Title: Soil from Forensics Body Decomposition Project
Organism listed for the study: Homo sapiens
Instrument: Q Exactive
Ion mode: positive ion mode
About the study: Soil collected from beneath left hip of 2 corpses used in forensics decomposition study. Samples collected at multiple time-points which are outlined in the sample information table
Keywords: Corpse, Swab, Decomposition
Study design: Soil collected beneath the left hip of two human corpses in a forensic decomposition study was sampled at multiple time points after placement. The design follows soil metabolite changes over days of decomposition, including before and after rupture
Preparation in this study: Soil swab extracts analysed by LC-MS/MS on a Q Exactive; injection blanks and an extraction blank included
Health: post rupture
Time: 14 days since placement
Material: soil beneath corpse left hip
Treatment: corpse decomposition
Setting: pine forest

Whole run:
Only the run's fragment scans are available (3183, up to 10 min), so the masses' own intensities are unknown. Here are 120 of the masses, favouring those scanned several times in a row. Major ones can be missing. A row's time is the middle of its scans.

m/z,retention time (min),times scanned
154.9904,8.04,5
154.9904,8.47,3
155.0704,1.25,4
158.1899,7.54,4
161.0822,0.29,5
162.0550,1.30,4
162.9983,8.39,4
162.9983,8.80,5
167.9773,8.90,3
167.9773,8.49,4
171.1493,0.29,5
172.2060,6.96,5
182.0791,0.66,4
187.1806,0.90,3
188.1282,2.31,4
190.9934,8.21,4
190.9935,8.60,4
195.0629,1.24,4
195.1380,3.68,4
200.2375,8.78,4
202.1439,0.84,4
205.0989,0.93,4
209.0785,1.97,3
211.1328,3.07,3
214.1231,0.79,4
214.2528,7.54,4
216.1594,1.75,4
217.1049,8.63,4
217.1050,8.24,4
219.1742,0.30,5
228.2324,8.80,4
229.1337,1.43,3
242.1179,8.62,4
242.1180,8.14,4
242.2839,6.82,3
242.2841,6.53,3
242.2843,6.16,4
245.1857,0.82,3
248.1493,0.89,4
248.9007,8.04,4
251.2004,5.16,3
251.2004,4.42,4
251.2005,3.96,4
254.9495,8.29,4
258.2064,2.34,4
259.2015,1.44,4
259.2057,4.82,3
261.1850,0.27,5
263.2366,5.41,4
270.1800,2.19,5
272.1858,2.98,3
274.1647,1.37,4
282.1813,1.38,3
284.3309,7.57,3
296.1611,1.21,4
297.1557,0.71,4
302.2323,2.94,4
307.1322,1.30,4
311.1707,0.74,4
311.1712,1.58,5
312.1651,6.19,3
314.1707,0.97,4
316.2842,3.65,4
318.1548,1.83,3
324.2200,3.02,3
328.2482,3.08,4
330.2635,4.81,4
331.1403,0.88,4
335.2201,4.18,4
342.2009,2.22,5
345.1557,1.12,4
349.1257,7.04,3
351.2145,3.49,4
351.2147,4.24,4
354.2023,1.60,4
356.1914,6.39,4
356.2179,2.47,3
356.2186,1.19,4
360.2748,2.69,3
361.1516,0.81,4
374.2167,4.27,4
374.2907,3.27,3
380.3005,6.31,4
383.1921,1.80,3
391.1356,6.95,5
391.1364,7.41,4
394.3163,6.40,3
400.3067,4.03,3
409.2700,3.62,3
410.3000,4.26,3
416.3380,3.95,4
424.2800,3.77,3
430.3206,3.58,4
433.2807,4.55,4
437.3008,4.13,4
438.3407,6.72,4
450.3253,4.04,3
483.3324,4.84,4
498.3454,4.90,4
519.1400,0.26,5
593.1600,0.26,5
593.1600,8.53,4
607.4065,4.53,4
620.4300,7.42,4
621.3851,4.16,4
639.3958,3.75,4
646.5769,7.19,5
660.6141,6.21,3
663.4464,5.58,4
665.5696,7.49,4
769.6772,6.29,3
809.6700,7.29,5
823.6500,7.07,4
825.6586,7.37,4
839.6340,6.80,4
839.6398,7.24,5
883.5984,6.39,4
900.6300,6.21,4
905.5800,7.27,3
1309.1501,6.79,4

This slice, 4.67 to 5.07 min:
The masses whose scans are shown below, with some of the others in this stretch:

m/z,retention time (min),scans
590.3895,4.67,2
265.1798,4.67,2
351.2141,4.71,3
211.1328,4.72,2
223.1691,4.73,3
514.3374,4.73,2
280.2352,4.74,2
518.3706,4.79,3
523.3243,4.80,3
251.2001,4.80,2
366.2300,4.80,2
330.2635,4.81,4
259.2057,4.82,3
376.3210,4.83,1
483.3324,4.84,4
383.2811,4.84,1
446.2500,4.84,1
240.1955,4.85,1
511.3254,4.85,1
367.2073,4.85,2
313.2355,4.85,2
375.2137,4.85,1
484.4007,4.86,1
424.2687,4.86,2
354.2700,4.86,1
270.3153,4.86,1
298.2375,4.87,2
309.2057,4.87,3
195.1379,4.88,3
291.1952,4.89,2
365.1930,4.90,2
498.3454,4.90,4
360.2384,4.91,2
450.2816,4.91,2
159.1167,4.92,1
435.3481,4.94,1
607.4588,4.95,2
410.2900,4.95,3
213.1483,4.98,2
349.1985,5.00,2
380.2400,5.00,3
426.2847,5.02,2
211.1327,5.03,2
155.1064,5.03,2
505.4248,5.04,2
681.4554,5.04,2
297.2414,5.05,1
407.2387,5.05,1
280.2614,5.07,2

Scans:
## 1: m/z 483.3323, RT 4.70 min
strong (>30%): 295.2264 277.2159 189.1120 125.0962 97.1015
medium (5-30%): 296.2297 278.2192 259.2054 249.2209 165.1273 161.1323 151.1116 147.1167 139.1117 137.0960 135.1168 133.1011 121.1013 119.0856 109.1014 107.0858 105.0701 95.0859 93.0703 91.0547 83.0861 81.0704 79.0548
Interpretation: Best ion formula, uncertain: C27H47O7+. Another ion of the same compound would help confirm this.
Peak formulas, by exact mass: 79.0548: C6H7+; 81.0704: C6H9+; 83.0861: C6H11+; 91.0547: C7H7+; 93.0703: C7H9+; 95.0859: C7H11+; 97.1015: C7H13+; 105.0701: C8H9+; 107.0858: C8H11+; 109.1014: C8H13+; 119.0856: C9H11+; 135.1168: C10H15+; 137.0960: C9H13O+; 139.1117: C9H15O+; 147.1167: C11H15+; 151.1116: C10H15O+; 161.1323: C12H17+; 165.1273: C11H17O+; 189.1120: C9H17O4+; 249.2209: C17H29O+; 259.2054: C18H27O+; 277.2159: C18H29O2+; 295.2264: C18H31O3+

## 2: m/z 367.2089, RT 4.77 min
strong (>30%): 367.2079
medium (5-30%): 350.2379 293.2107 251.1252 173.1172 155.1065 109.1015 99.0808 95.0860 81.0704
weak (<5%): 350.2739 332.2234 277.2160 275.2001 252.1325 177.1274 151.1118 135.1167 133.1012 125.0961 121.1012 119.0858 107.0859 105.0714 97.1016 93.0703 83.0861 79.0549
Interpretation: Small ions: 151.1118 C10H15O+, 135.1167 C10H15+, 119.0858 C9H11+, 109.1015 C8H13+, 107.0859 C8H11+, 99.0808 C6H11O+, 97.1016 C7H13+, 95.0860 C7H11+, 93.0703 C7H9+, 83.0861 C6H11+, 81.0704 C6H9+, 79.0549 C6H7+. No confident formula. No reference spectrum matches.

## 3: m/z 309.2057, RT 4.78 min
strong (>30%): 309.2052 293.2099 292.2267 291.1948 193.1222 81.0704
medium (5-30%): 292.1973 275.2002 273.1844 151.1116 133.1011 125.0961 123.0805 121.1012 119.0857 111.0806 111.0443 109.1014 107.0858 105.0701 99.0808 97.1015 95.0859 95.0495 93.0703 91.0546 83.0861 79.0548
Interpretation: Ion formula C18H29O4+; adduct and structure open.
Peak formulas, by exact mass: 79.0548: C6H7+; 81.0704: C6H9+; 83.0861: C6H11+; 91.0546: C7H7+; 93.0703: C7H9+; 95.0495: C6H7O+; 95.0859: C7H11+; 97.1015: C7H13+; 99.0808: C6H11O+; 105.0701: C8H9+; 107.0858: C8H11+; 109.1014: C8H13+; 111.0443: C6H7O2+; 111.0806: C7H11O+; 119.0857: C9H11+; 123.0805: C8H11O+; 151.1116: C10H15O+; 193.1222: C12H17O2+; 273.1844: C18H25O2+; 291.1948: C18H27O3+; 309.2052: C18H29O4+ precursor

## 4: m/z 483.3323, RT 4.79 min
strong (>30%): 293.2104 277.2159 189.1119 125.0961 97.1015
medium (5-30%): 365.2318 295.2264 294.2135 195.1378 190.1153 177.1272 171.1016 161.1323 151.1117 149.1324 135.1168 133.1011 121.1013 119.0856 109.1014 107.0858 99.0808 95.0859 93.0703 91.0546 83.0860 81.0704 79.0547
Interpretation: Candidate ion formulas, none certain: C27H47O7+, score 0.60. If right, neutral C27H46O7, [M+H]+. If C27H47O7+: peaks explained: 365.2318 C21H33O5+, 295.2264 C18H31O3+, 293.2104 C18H29O3+, 277.2159 C18H29O2+, 195.1378 C12H19O2+, 189.1119 C9H17O4+, 177.1272 C12H17O+, 171.1016 C9H15O3+, 161.1323 C12H17+, 151.1117 C10H15O+, 149.1324 C11H17+, 135.1168 C10H15+, 119.0856 C9H11+, 109.1014 C8H13+, 107.0858 C8H11+, 99.0808 C6H11O+, 97.1015 C7H13+, 95.0859 C7H11+, 93.0703 C7H9+, 91.0546 C7H7+, 83.0860 C6H11+, 81.0704 C6H9+, 79.0547 C6H7+. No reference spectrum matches.

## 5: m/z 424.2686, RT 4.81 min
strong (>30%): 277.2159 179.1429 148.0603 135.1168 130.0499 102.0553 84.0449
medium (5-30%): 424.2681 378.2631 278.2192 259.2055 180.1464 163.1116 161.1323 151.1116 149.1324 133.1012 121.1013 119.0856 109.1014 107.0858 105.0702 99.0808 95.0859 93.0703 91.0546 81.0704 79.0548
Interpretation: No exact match. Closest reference: FA 16:3 amide of glutamic acid ([M+H]+ 380.2431), shifted by +44.0262 (+C2H4O). Ion C23H38NO6+, neutral C23H37NO6. The scaffold is a hypothesis.
Peak formulas, by exact mass: 79.0548: C6H7+; 81.0704: C6H9+; 84.0449: C4H6NO+; 91.0546: C7H7+; 93.0703: C7H9+; 95.0859: C7H11+; 99.0808: C6H11O+; 102.0553: C4H8NO2+; 105.0702: C8H9+; 107.0858: C8H11+; 109.1014: C8H13+; 119.0856: C9H11+; 130.0499: C5H8NO3+; 135.1168: C10H15+; 148.0603: C5H10NO4+; 149.1324: C11H17+; 151.1116: C10H15O+; 163.1116: C11H15O+; 179.1429: C12H19O+; 259.2055: C18H27O+; 277.2159: C18H29O2+; 378.2631: C22H36NO4+; 424.2681: C23H38NO6+ precursor

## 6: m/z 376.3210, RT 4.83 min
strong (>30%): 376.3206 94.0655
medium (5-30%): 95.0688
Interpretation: Best ion formula, uncertain: C24H42NO2+.
Peak formulas, by exact mass: 94.0655: C6H8N+; 376.3206: C24H42NO2+ precursor

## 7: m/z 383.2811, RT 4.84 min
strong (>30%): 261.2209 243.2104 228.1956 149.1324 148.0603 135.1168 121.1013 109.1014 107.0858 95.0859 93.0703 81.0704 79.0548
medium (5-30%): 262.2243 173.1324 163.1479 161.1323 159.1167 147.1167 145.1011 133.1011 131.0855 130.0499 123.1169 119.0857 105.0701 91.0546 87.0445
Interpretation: Ion C22H39O5+, likely [M+H]+ of C22H38O5; structure open. Class: Fatty Acyls.
Peak formulas, by exact mass: 79.0548: C6H7+; 81.0704: C6H9+; 87.0445: C4H7O2+; 91.0546: C7H7+; 93.0703: C7H9+; 95.0859: C7H11+; 105.0701: C8H9+; 107.0858: C8H11+; 109.1014: C8H13+; 119.0857: C9H11+; 123.1169: C9H15+; 131.0855: C10H11+; 135.1168: C10H15+; 145.1011: C11H13+; 147.1167: C11H15+; 149.1324: C11H17+; 159.1167: C12H15+; 161.1323: C12H17+; 163.1479: C12H19+; 173.1324: C13H17+; 261.2209: C18H29O+

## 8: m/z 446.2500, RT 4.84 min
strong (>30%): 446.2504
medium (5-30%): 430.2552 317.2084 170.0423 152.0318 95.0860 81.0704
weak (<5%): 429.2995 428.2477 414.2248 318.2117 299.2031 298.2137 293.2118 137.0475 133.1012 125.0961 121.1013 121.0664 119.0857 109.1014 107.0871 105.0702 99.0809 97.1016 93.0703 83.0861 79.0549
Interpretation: Elutes with scan 5, and the two masses fit one molecule, C23H37NO6, as [M+H]+ there and [M+Na]+ here. So this ion is probably C23H37NNaO6+.
Peak formulas, by exact mass: 79.0549: C6H7+; 81.0704: C6H9+; 83.0861: C6H11+; 93.0703: C7H9+; 95.0860: C7H11+; 97.1016: C7H13+; 99.0809: C6H11O+; 105.0702: C8H9+; 109.1014: C8H13+; 119.0857: C9H11+; 137.0475: C7H7NO2+•; 152.0318: C5H7NNaO3+; 170.0423: C5H9NNaO4+; 293.2118: C18H29O3+; 298.2137: C18H29NNaO+; 317.2084: C18H30NaO3+; 414.2248: C22H33NNaO5+; 446.2504: C23H37NNaO6+ precursor

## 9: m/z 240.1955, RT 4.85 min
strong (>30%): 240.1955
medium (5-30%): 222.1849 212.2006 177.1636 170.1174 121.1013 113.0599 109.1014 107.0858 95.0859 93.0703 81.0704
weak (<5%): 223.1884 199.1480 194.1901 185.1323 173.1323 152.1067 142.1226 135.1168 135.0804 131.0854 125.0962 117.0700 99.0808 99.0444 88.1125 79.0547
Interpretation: Best ion formula, uncertain: C14H26NO2+.
Peak formulas, by exact mass: 79.0547: C6H7+; 81.0704: C6H9+; 88.1125: C5H14N+; 93.0703: C7H9+; 95.0859: C7H11+; 99.0444: C5H7O2+; 99.0808: C6H11O+; 107.0858: C8H11+; 109.1014: C8H13+; 113.0599: C6H9O2+; 117.0700: C9H9+; 131.0854: C10H11+; 135.1168: C10H15+; 142.1226: C8H16NO+; 152.1067: C9H14NO+; 170.1174: C9H16NO2+; 173.1323: C13H17+; 177.1636: C13H21+; 194.1901: C13H24N+; 212.2006: C13H26NO+; 222.1849: C14H24NO+; 240.1955: C14H26NO2+ precursor

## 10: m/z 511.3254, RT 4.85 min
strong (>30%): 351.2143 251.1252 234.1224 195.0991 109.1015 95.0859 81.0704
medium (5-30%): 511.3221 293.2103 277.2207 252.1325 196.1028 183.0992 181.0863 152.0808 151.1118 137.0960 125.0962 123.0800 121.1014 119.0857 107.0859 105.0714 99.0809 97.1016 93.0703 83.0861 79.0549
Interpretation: Small ions: 151.1118 C10H15O+, 119.0857 C9H11+, 109.1015 C8H13+, 107.0859 C8H11+, 99.0809 C6H11O+, 97.1016 C7H13+, 95.0859 C7H11+, 93.0703 C7H9+, 83.0861 C6H11+, 81.0704 C6H9+, 79.0549 C6H7+. No confident formula. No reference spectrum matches.

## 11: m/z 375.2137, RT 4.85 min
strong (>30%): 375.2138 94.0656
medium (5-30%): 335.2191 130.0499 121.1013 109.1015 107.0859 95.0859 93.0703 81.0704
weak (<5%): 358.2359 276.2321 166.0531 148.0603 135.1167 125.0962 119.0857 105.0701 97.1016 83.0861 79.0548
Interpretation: Best ion formula, uncertain: C20H32NaO5+. Another ion of the same compound would help confirm this.

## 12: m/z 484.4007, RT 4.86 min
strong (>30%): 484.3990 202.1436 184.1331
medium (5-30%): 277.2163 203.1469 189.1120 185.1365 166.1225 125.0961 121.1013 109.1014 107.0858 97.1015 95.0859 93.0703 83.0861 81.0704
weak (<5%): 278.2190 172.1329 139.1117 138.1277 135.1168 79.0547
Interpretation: A weak lead: Cer 28:2;O4, C28H53NO5, [M+H]+.
Peak formulas, by exact mass: 79.0547: C6H7+; 81.0704: C6H9+; 83.0861: C6H11+; 93.0703: C7H9+; 95.0859: C7H11+; 97.1015: C7H13+; 107.0858: C8H11+; 109.1014: C8H13+; 135.1168: C10H15+; 138.1277: C9H16N+; 139.1117: C9H15O+; 166.1225: C10H16NO+; 172.1329: C9H18NO2+; 184.1331: C10H18NO2+; 189.1120: C9H17O4+; 202.1436: C10H20NO3+; 484.3990: C28H54NO5+ precursor

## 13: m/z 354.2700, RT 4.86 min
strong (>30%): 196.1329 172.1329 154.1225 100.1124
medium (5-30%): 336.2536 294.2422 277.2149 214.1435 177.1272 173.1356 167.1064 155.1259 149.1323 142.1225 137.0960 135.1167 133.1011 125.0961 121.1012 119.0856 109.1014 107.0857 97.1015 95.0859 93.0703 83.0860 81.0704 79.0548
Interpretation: Small ions: 149.1323 C11H17+, 135.1167 C10H15+, 119.0856 C9H11+, 109.1014 C8H13+, 107.0857 C8H11+, 100.1124 C6H14N+, 97.1015 C7H13+, 95.0859 C7H11+, 93.0703 C7H9+, 83.0860 C6H11+, 81.0704 C6H9+, 79.0548 C6H7+. No confident formula. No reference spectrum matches.

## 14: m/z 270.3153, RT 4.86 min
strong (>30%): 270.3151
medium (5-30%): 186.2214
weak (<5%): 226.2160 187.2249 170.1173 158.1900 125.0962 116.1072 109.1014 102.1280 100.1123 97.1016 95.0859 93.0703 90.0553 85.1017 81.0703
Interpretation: Ion formula C18H40N+; adduct and structure open. Class: Organonitrogen compounds.
Peak formulas, by exact mass: 85.1017: C6H13+; 97.1016: C7H13+; 100.1123: C6H14N+; 102.1280: C6H16N+; 158.1900: C10H24N+; 186.2214: C12H28N+; 270.3151: C18H40N+ precursor

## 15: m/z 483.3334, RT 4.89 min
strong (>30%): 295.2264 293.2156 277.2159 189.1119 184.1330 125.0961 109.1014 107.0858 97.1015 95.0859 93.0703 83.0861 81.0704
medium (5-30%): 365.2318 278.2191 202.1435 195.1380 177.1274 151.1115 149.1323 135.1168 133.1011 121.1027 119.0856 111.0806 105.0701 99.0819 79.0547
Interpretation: Best ion formula, uncertain: C27H47O7+. A better scan would help confirm this.
Peak formulas, by exact mass: 79.0547: C6H7+; 81.0704: C6H9+; 83.0861: C6H11+; 93.0703: C7H9+; 95.0859: C7H11+; 97.1015: C7H13+; 105.0701: C8H9+; 107.0858: C8H11+; 109.1014: C8H13+; 111.0806: C7H11O+; 119.0856: C9H11+; 135.1168: C10H15+; 149.1323: C11H17+; 151.1115: C10H15O+; 177.1274: C12H17O+; 189.1119: C9H17O4+; 195.1380: C12H19O2+; 277.2159: C18H29O2+; 295.2264: C18H31O3+; 365.2318: C21H33O5+

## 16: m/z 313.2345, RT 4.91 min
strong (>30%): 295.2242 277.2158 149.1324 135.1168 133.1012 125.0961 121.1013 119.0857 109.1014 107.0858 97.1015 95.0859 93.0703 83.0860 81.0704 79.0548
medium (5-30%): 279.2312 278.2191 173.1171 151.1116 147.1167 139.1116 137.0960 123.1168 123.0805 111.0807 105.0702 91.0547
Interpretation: Neutral losses: H2O to 295.2242. Small ions: 111.0807 C7H11O+, 109.1014 C8H13+, 107.0858 C8H11+, 105.0702 C8H9+, 97.1015 C7H13+, 95.0859 C7H11+, 93.0703 C7H9+, 91.0547 C7H7+, 83.0860 C6H11+, 81.0704 C6H9+, 79.0548 C6H7+. No confident formula. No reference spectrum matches.

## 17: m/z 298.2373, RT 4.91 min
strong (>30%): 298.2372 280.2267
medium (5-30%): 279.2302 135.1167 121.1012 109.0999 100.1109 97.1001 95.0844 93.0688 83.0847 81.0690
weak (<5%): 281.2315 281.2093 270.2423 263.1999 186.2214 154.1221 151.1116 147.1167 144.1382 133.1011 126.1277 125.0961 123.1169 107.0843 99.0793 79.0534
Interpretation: Best ion formula, uncertain: C17H32NO3+. The call may need more than this one scan.

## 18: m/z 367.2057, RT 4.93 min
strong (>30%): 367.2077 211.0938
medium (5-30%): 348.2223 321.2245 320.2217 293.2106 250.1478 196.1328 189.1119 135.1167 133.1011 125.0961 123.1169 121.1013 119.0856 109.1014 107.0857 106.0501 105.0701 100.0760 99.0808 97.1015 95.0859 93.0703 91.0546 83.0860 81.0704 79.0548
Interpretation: Small ions: 135.1167 C10H15+, 123.1169 C9H15+, 119.0856 C9H11+, 109.1014 C8H13+, 107.0857 C8H11+, 106.0501 C3H8NO3+, 105.0701 C8H9+, 100.0760 C5H10NO+, 99.0808 C6H11O+, 97.1015 C7H13+, 95.0859 C7H11+, 93.0703 C7H9+, 91.0546 C7H7+, 83.0860 C6H11+, 81.0704 C6H9+, 79.0548 C6H7+. No confident formula. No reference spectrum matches.

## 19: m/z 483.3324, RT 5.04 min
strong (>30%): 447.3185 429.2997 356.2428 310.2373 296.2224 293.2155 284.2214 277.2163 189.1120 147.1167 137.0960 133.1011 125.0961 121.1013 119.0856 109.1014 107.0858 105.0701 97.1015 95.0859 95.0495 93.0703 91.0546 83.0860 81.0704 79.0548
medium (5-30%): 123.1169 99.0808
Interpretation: Ion formula C27H47O7+; adduct and structure open.
Peak formulas, by exact mass: 79.0548: C6H7+; 81.0704: C6H9+; 83.0860: C6H11+; 91.0546: C7H7+; 93.0703: C7H9+; 95.0495: C6H7O+; 95.0859: C7H11+; 97.1015: C7H13+; 99.0808: C6H11O+; 105.0701: C8H9+; 107.0858: C8H11+; 109.1014: C8H13+; 119.0856: C9H11+; 123.1169: C9H15+; 137.0960: C9H13O+; 147.1167: C11H15+; 189.1120: C9H17O4+; 277.2163: C18H29O2+; 429.2997: C27H41O4+

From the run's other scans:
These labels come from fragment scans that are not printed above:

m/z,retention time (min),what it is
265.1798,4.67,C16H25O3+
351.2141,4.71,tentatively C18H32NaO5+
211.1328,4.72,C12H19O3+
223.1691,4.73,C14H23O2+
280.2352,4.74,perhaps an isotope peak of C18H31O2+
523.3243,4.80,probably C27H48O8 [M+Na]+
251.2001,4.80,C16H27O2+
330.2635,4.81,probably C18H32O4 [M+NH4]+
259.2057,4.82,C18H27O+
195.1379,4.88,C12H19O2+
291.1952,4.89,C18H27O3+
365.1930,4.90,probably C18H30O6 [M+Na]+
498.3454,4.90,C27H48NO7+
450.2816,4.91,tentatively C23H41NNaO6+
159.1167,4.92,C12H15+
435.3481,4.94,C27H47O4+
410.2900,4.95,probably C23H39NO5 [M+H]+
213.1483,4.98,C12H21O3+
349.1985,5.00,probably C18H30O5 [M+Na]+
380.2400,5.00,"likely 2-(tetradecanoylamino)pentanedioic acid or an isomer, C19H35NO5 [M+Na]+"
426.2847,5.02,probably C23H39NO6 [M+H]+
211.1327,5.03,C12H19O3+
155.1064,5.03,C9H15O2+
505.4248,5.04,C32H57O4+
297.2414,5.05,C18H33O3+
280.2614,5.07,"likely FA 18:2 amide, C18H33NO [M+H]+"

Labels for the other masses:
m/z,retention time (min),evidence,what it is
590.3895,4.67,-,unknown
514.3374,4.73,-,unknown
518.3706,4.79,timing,probably [M+NH4]+ of the molecule that gives 523.3243 (C27H48O8)
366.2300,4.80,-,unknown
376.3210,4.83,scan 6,tentatively C24H42NO2+
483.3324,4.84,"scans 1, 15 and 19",tentatively C27H47O7+
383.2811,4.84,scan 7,probably C22H38O5 [M+H]+
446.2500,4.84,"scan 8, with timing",probably [M+Na]+ of the molecule that gives 424.2687 (C23H37NO6)
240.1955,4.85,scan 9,tentatively C14H26NO2+
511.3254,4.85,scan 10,unknown
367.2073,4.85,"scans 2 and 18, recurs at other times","unknown (perhaps background, or a peak's tail)"
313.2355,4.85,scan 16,unknown
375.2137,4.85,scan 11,tentatively C20H32NaO5+
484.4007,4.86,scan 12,"tentatively Cer 28:2;O4, C28H53NO5 [M+H]+"
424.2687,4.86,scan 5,probably C23H37NO6 [M+H]+
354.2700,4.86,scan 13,unknown
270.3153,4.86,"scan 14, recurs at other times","C18H40N+ (perhaps background, or a peak's tail)"
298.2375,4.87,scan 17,tentatively C17H32NO3+
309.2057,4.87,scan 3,C18H29O4+
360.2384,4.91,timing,probably [M+NH4]+ of the molecule that gives 365.1930 (C18H30O6)
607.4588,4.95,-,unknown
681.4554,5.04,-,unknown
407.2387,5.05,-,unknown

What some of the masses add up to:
- At 4.80 min, 2 masses probably come from one molecule, C27H48O8: 523.3243 [M+Na]+ and 518.3706 [M+NH4]+.
- At 4.86 min, 2 masses probably come from one molecule, C23H37NO6: 424.2687 [M+H]+ and 446.2500 [M+Na]+.
- At 4.90 min, 2 masses probably come from one molecule, C18H30O6: 365.1930 [M+Na]+ and 360.2384 [M+NH4]+.